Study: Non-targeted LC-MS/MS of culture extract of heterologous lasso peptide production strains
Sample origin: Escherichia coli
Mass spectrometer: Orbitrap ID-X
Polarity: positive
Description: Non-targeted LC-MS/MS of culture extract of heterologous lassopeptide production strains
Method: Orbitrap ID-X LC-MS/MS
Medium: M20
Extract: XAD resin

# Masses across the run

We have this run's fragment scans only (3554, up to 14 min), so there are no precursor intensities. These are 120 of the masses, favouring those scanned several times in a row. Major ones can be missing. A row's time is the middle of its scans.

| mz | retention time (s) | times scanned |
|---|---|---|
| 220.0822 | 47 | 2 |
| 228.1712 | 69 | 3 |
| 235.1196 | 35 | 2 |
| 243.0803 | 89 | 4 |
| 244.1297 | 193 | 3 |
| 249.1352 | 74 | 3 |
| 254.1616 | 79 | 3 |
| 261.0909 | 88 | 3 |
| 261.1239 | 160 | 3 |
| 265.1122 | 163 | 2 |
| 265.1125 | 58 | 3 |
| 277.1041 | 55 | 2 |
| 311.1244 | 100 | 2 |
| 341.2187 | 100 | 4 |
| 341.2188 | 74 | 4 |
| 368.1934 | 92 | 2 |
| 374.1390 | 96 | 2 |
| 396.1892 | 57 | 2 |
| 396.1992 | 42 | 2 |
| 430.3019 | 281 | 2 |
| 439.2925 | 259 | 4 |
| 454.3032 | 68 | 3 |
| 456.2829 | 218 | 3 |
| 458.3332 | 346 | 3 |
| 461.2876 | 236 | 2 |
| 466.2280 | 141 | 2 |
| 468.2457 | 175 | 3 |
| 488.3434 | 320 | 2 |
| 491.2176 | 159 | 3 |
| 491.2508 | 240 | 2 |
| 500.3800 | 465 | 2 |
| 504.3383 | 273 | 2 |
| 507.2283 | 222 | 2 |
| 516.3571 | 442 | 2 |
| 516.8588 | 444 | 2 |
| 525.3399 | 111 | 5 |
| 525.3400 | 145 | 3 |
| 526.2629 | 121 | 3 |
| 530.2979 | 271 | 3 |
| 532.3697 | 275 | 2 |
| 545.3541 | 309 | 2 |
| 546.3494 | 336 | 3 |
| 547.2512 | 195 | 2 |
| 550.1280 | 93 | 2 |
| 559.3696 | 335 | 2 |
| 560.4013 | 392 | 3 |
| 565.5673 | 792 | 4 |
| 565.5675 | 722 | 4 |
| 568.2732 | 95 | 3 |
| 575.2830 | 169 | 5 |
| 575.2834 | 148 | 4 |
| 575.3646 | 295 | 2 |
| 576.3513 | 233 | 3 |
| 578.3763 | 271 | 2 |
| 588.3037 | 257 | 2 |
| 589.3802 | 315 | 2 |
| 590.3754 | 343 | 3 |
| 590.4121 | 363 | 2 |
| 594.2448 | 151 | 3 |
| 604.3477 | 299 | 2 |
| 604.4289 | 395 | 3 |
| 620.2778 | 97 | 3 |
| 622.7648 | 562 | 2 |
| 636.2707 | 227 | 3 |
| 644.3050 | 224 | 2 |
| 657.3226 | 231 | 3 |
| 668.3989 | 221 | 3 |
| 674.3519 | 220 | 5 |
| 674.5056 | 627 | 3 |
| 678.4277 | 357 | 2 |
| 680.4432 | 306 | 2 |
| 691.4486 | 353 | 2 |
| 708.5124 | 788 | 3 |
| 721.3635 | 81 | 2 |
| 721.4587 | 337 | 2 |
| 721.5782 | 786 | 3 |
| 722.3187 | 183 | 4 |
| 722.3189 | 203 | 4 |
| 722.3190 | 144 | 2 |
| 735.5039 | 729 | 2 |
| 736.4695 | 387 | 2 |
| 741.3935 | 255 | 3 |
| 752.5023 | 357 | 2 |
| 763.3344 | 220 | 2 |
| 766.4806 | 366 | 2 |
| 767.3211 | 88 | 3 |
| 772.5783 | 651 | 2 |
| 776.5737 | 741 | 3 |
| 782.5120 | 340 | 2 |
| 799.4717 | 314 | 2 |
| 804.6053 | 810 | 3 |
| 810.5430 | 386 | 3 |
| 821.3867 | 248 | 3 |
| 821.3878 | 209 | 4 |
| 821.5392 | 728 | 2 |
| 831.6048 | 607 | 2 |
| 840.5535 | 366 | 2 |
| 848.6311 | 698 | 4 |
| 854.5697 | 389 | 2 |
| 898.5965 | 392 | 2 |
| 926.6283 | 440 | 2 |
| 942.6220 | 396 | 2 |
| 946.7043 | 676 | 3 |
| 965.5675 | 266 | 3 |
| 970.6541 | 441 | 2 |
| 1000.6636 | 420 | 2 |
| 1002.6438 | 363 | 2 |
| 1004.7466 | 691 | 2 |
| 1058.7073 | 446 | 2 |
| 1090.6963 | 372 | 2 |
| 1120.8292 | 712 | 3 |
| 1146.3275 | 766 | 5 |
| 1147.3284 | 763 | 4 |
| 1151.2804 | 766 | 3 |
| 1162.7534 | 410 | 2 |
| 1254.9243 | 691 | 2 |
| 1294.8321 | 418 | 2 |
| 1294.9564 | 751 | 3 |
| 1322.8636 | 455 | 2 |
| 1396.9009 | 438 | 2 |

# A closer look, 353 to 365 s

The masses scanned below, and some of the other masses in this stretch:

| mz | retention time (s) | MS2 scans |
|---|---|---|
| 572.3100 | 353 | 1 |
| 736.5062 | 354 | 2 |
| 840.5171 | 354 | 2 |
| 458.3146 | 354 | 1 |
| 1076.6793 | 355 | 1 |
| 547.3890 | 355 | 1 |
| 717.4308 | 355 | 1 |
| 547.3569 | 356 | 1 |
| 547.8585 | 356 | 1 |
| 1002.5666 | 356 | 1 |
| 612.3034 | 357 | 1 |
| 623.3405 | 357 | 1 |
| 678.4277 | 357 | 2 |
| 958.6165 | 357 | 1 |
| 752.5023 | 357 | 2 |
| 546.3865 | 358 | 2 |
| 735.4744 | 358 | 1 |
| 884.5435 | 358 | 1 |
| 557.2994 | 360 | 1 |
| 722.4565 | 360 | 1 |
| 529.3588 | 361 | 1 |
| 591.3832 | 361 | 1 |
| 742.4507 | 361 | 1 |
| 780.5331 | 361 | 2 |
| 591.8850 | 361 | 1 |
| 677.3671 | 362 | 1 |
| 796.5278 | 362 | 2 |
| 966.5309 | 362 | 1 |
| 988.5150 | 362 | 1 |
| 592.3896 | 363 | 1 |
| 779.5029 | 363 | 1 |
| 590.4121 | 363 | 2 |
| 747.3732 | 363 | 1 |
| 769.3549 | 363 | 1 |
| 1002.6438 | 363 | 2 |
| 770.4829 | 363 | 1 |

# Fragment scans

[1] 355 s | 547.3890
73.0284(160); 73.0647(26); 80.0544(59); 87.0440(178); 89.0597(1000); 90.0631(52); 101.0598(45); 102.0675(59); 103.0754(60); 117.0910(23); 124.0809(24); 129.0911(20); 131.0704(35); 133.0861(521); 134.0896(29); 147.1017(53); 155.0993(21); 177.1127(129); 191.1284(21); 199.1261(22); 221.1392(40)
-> C25H56NO11+; most likely C25H52O11 as [M+NH4]+. No structure assigned. What was isolated is the M+1 isotope of that ion.

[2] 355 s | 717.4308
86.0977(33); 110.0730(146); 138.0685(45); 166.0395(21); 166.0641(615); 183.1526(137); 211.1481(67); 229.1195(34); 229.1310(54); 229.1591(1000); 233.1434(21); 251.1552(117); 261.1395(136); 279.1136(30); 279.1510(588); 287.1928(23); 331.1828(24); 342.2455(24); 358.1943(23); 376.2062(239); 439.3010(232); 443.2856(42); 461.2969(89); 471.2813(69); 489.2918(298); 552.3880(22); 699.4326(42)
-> C35H57N8O8+; most likely C35H56N8O8 as [M+H]+. No structure assigned.
Peaks: 211.1481 = C16H19+; 229.1591 = C16H21O+; 251.1552 = C17H19N2+; 261.1395 = C18H17N2+; 376.2062 = C28H26N+; 443.2856 = C21H39N4O6+

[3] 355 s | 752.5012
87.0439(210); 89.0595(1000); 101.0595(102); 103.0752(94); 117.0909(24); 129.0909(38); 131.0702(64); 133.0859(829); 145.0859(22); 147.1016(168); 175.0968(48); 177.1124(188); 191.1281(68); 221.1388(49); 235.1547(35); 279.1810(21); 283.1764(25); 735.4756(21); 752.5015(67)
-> C34H74NO16+; most likely C34H70O16 as [M+NH4]+. No structure assigned.
Peaks: 87.0439 = C4H7O2+; 89.0595 = C4H9O2+; 101.0595 = C5H9O2+; 103.0752 = C5H11O2+; 131.0702 = C6H11O3+; 147.1016 = C7H15O3+; 175.0968 = C8H15O4+; 177.1124 = C8H17O4+; 191.1281 = C9H19O4+; 221.1388 = C10H21O5+; 752.5015 = C34H74NO16+ (precursor)

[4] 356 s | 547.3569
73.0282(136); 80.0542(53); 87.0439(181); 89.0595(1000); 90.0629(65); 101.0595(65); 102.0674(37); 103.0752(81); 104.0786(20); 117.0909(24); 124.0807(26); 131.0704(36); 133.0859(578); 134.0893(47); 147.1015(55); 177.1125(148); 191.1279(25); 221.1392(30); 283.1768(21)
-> Small ions: 147.1015 C7H15O3+, 103.0752 C5H11O2+, 101.0595 C5H9O2+, 89.0595 C4H9O2+, 87.0439 C4H7O2+, 73.0282 C3H5O2+.

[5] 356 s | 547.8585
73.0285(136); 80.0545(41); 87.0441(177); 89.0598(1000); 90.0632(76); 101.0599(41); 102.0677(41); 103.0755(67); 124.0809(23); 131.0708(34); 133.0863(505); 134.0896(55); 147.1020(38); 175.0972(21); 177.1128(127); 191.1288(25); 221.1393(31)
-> Small ions: 103.0755 C5H11O2+, 89.0598 C4H9O2+, 87.0441 C4H7O2+, 73.0285 C3H5O2+.

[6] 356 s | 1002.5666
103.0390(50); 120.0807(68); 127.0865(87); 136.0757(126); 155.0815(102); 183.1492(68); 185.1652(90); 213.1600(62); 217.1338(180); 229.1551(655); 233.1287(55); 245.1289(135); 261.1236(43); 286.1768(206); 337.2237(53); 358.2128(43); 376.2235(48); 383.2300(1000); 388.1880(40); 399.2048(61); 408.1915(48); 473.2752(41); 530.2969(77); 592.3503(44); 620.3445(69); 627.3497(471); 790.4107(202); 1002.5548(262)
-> Best ion formula, uncertain: C52H76N9O11+.
Peaks: 103.0390 = C4H7O3+; 120.0807 = C8H10N+; 127.0865 = C6H11N2O+; 136.0757 = C8H10NO+; 155.0815 = C7H11N2O2+; 183.1492 = C10H19N2O+; 185.1652 = C10H21N2O+; 213.1600 = C11H21N2O2+; 217.1338 = C13H17N2O+; 229.1551 = C11H21N2O3+; 233.1287 = C13H17N2O2+; 245.1289 = C14H17N2O2+; 261.1236 = C14H17N2O3+; 337.2237 = C17H29N4O3+; 358.2128 = C20H28N3O3+; 399.2048 = C22H23N8+; 408.1915 = C23H26N3O4+; 790.4107 = C36H56N9O11+; 1002.5548 = C52H76N9O11+ (precursor)

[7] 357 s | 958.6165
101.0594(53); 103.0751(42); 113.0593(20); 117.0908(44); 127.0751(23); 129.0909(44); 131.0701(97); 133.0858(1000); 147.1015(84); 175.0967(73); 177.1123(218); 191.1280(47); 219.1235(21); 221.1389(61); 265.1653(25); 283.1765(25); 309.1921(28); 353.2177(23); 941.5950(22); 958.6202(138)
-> Small ions: 147.1015 C7H15O3+, 131.0701 C6H11O3+, 101.0594 C5H9O2+.

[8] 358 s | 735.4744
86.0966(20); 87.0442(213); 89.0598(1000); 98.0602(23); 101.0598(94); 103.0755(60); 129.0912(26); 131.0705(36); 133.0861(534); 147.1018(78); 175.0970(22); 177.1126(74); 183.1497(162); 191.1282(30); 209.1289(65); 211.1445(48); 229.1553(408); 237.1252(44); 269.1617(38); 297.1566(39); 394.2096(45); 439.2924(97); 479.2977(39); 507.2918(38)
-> Appears at about the same time as scan 3, and the two masses fit one molecule, C34H70O16, as [M+NH4]+ there and [M+H]+ here. So this ion is probably C34H71O16+.
Peaks: 87.0442 = C4H7O2+; 89.0598 = C4H9O2+; 101.0598 = C5H9O2+; 103.0755 = C5H11O2+; 147.1018 = C7H15O3+; 177.1126 = C8H17O4+

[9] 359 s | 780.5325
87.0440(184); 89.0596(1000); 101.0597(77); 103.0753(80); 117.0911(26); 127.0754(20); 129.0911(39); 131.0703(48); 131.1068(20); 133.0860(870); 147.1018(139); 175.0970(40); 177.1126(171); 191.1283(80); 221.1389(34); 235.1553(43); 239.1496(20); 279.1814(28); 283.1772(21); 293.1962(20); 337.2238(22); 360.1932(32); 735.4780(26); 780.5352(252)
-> Best ion formula, uncertain: C36H78NO16+.
Peaks: 87.0440 = C4H7O2+; 89.0596 = C4H9O2+; 101.0597 = C5H9O2+; 103.0753 = C5H11O2+; 131.0703 = C6H11O3+; 147.1018 = C7H15O3+; 175.0970 = C8H15O4+; 177.1126 = C8H17O4+; 191.1283 = C9H19O4+; 780.5352 = C36H78NO16+ (precursor)

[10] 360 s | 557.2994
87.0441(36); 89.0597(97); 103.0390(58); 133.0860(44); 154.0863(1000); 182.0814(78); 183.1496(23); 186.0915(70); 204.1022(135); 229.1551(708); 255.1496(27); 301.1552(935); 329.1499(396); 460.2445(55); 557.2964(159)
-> Tentative formulas, best first: C32H42N2NaO5+, score 0.09. Small ions: 154.0863 C8H12NO2+, 103.0390 C4H7O3+, 89.0597 C4H9O2+.

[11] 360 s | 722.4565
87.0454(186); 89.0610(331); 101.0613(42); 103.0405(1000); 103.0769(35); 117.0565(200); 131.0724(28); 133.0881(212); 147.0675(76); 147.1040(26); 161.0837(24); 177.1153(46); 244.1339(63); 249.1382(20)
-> Ion formula C32H68NO16+; adduct and structure open.

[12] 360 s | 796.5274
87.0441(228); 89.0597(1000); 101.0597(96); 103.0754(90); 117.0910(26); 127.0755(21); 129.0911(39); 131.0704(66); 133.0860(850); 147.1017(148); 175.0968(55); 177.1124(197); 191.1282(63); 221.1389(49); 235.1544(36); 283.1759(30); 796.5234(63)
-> C36H78NO17+; most likely C36H74O17 as [M+NH4]+. No structure assigned. Class: Organooxygen compounds.
Peaks: 87.0441 = C4H7O2+; 89.0597 = C4H9O2+; 101.0597 = C5H9O2+; 103.0754 = C5H11O2+; 131.0704 = C6H11O3+; 147.1017 = C7H15O3+; 175.0968 = C8H15O4+; 177.1124 = C8H17O4+; 191.1282 = C9H19O4+; 221.1389 = C10H21O5+; 796.5234 = C36H78NO17+ (precursor)

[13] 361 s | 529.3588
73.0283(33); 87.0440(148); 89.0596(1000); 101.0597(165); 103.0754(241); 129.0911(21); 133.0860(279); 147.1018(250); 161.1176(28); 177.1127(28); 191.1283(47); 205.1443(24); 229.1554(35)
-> Best ion formula, uncertain: C25H53O11+.
Peaks: 87.0440 = C4H7O2+; 89.0596 = C4H9O2+; 101.0597 = C5H9O2+; 103.0754 = C5H11O2+; 147.1018 = C7H15O3+; 191.1283 = C9H19O4+

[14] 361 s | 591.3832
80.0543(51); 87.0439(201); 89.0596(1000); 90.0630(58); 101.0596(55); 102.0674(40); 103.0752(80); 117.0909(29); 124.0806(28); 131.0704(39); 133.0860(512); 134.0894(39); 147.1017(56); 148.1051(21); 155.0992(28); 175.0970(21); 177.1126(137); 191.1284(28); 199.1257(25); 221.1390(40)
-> Small ions: 147.1017 C7H15O3+, 103.0752 C5H11O2+, 101.0596 C5H9O2+, 89.0596 C4H9O2+, 87.0439 C4H7O2+.

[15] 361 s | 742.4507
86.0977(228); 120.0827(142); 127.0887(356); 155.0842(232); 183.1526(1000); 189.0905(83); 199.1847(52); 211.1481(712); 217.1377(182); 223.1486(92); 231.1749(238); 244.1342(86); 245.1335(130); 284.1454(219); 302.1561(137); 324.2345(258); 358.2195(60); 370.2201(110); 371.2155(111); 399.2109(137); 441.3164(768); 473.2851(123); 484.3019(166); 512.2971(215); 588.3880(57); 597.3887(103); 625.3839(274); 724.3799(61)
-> Ion formula C38H60N7O8+; adduct and structure open. Class: Polypeptides. This scan alone may not settle the call.
Peaks: 189.0905 = C12H13O2+; 211.1481 = C16H19+; 223.1486 = C17H19+; 231.1749 = C16H23O+; 244.1342 = C15H18NO2+; 245.1335 = C19H17+; 284.1454 = C9H22N3O7+; 302.1561 = C9H24N3O8+; 324.2345 = C11H30N7O4+; 370.2201 = C15H28N7O4+; 371.2155 = C16H29N5O5+•; 399.2109 = C31H27+

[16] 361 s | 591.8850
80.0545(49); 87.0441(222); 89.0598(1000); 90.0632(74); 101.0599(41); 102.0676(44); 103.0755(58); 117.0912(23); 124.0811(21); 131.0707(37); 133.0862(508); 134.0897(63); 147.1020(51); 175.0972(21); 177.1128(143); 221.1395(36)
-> Small ions: 147.1020 C7H15O3+, 103.0755 C5H11O2+, 89.0598 C4H9O2+, 87.0441 C4H7O2+.

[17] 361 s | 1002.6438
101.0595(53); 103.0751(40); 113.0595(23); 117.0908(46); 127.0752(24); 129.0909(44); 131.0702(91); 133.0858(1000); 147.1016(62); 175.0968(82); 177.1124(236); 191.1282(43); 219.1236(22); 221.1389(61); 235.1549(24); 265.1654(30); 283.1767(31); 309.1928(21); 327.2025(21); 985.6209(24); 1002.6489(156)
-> Small ions: 147.1016 C7H15O3+, 131.0702 C6H11O3+, 101.0595 C5H9O2+.

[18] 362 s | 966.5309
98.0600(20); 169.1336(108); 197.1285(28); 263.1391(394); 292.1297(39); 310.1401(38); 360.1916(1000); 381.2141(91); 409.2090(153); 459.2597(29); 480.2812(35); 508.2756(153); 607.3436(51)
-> C48H72N9O12+; most likely C48H71N9O12 as [M+H]+. No structure assigned.
Peaks: 169.1336 = C9H17N2O+; 263.1391 = C14H19N2O3+; 360.1916 = C19H26N3O4+

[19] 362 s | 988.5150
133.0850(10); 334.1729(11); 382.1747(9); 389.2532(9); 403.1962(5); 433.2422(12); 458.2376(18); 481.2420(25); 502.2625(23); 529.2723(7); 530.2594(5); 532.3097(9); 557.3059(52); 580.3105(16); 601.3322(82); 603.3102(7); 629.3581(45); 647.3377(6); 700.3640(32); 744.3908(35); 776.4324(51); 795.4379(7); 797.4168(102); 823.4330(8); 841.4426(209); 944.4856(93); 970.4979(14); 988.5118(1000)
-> Comes out with scan 18, and the two masses fit one molecule, C48H71N9O12, as [M+H]+ there and [M+Na]+ here. That would make the ion C48H71N9NaO12+.
Peaks: 841.4426 = C39H62N8NaO11+; 970.4979 = C48H69N9NaO11+; 988.5118 = C48H71N9NaO12+ (precursor)

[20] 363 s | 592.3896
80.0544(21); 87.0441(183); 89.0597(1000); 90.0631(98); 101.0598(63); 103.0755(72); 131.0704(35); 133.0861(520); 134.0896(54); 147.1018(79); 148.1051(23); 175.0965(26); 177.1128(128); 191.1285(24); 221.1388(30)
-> C26H58NO13+; most likely C26H54O13 as [M+NH4]+. No structure assigned.
Peaks: 87.0441 = C4H7O2+; 89.0597 = C4H9O2+; 101.0598 = C5H9O2+; 103.0755 = C5H11O2+; 147.1018 = C7H15O3+; 177.1128 = C8H17O4+
Chance of each structure for C26H54O13 [M+NH4]+: CCOCCOCCOCCOCCOCCOCCOCCOCCOCCOCCOCCOCCO, p=0.43; OCCOCCOCCOCCOCCOCCCCOCCOCCOCCOCCOCCOCCO, p=0.05; other, p=0.52

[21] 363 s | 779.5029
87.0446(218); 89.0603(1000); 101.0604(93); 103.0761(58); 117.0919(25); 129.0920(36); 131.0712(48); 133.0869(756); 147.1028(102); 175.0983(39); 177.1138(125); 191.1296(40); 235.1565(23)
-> Elutes with scan 12, and together they fit one molecule, C36H74O17, as [M+NH4]+ there and [M+H]+ here. Going by this scan only: Best ion formula, uncertain: C38H67N8O9+. Another ion of the same compound would help confirm this.
Peaks: 87.0446 = C4H7O2+; 101.0604 = C5H9O2+; 103.0761 = C5H11O2+; 131.0712 = C6H11O3+; 191.1296 = C10H15N4+

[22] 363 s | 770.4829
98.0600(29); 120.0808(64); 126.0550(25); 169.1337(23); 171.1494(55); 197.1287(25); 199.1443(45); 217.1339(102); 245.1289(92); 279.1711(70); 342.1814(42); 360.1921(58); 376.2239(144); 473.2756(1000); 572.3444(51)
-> C40H64N7O8+; most likely C40H63N7O8 as [M+H]+. No structure assigned.
Peaks: 120.0808 = C8H10N+; 171.1494 = C9H19N2O+; 199.1443 = C10H19N2O2+; 217.1339 = C13H17N2O+; 245.1289 = C14H17N2O2+; 279.1711 = C15H23N2O3+; 342.1814 = C19H24N3O3+; 473.2756 = C25H37N4O5+; 572.3444 = C30H46N5O6+
Chance of each structure for C40H63N7O8 [M+H]+: CC(C)CC(NC(=O)C(Cc1ccccc1)NC(=O)C1CCCN1C(=O)C1CCCN1C(=O)C(NC(=O)C(NC(=O)C(N)C(C)C)C(C)C)C(C)C)C(=O)O (in silico), p=0.14; other, p=0.86

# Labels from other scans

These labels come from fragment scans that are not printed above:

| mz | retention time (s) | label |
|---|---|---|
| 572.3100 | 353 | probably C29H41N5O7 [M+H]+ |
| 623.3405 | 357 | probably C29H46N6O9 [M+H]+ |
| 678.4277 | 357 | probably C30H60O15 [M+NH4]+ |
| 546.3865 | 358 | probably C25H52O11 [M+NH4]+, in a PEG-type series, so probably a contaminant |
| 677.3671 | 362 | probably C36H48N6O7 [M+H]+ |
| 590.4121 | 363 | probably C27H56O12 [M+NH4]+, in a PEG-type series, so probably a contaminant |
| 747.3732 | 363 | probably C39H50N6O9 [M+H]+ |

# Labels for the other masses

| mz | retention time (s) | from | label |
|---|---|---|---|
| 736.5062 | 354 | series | likely a PEG-type polymer or detergent, one of a series 44.026 Da apart in neutral mass |
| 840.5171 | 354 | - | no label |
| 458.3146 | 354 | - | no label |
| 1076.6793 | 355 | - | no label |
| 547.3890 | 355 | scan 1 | perhaps an isotope peak of C25H56NO11+ |
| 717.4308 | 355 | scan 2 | probably C35H56N8O8 [M+H]+ |
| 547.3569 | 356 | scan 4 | no label |
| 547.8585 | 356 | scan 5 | no label |
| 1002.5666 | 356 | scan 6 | tentatively C52H76N9O11+ |
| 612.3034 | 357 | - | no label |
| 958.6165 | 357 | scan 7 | no label |
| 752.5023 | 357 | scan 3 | probably C34H70O16 [M+NH4]+, in a PEG-type series, so probably a contaminant |
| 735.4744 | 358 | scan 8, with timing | probably [M+H]+ of the molecule that gives 752.5023 (C34H70O16), in a PEG-type series, so probably a contaminant |
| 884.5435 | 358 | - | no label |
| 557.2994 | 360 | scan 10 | no label |
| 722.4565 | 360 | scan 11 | probably C32H68NO16+ |
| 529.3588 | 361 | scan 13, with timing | probably [M+H]+ of the molecule that gives 546.3865 (C25H52O11), in a PEG-type series, so probably a contaminant |
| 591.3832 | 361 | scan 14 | no label |
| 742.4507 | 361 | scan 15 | probably C38H60N7O8+ |
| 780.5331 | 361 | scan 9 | tentatively C36H78NO16+, in a PEG-type series, so probably a contaminant |
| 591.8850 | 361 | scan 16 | no label |
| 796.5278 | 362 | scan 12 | probably C36H74O17 [M+NH4]+, in a PEG-type series, so probably a contaminant |
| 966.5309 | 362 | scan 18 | probably C48H71N9O12 [M+H]+ |
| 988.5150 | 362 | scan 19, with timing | probably [M+Na]+ of the molecule that gives 966.5309 (C48H71N9O12) |
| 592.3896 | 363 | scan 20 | probably C26H54O13 [M+NH4]+ |
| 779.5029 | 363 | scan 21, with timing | tentatively C38H67N8O9+, though it may just be [M+H]+ of the molecule that gives 796.5278 (C36H74O17) |
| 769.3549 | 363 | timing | probably [M+Na]+ of the molecule that gives 747.3732 (C39H50N6O9) |
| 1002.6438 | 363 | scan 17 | no label |
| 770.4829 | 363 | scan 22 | probably C40H63N7O8 [M+H]+ |

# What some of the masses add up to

- At 357 s, 2 masses probably come from one molecule, C34H70O16, in a PEG-type series, so probably a contaminant: 752.5023 [M+NH4]+ and 735.4744 [M+H]+.
- At 358 s, 2 masses probably come from one molecule, C25H52O11, in a PEG-type series, so probably a contaminant: 546.3865 [M+NH4]+ and 529.3588 [M+H]+.
- At 362 s, 2 masses probably come from one molecule, C48H71N9O12: 966.5309 [M+H]+ and 988.5150 [M+Na]+.
- At 363 s, 2 masses probably come from one molecule, C39H50N6O9: 747.3732 [M+H]+ and 769.3549 [M+Na]+.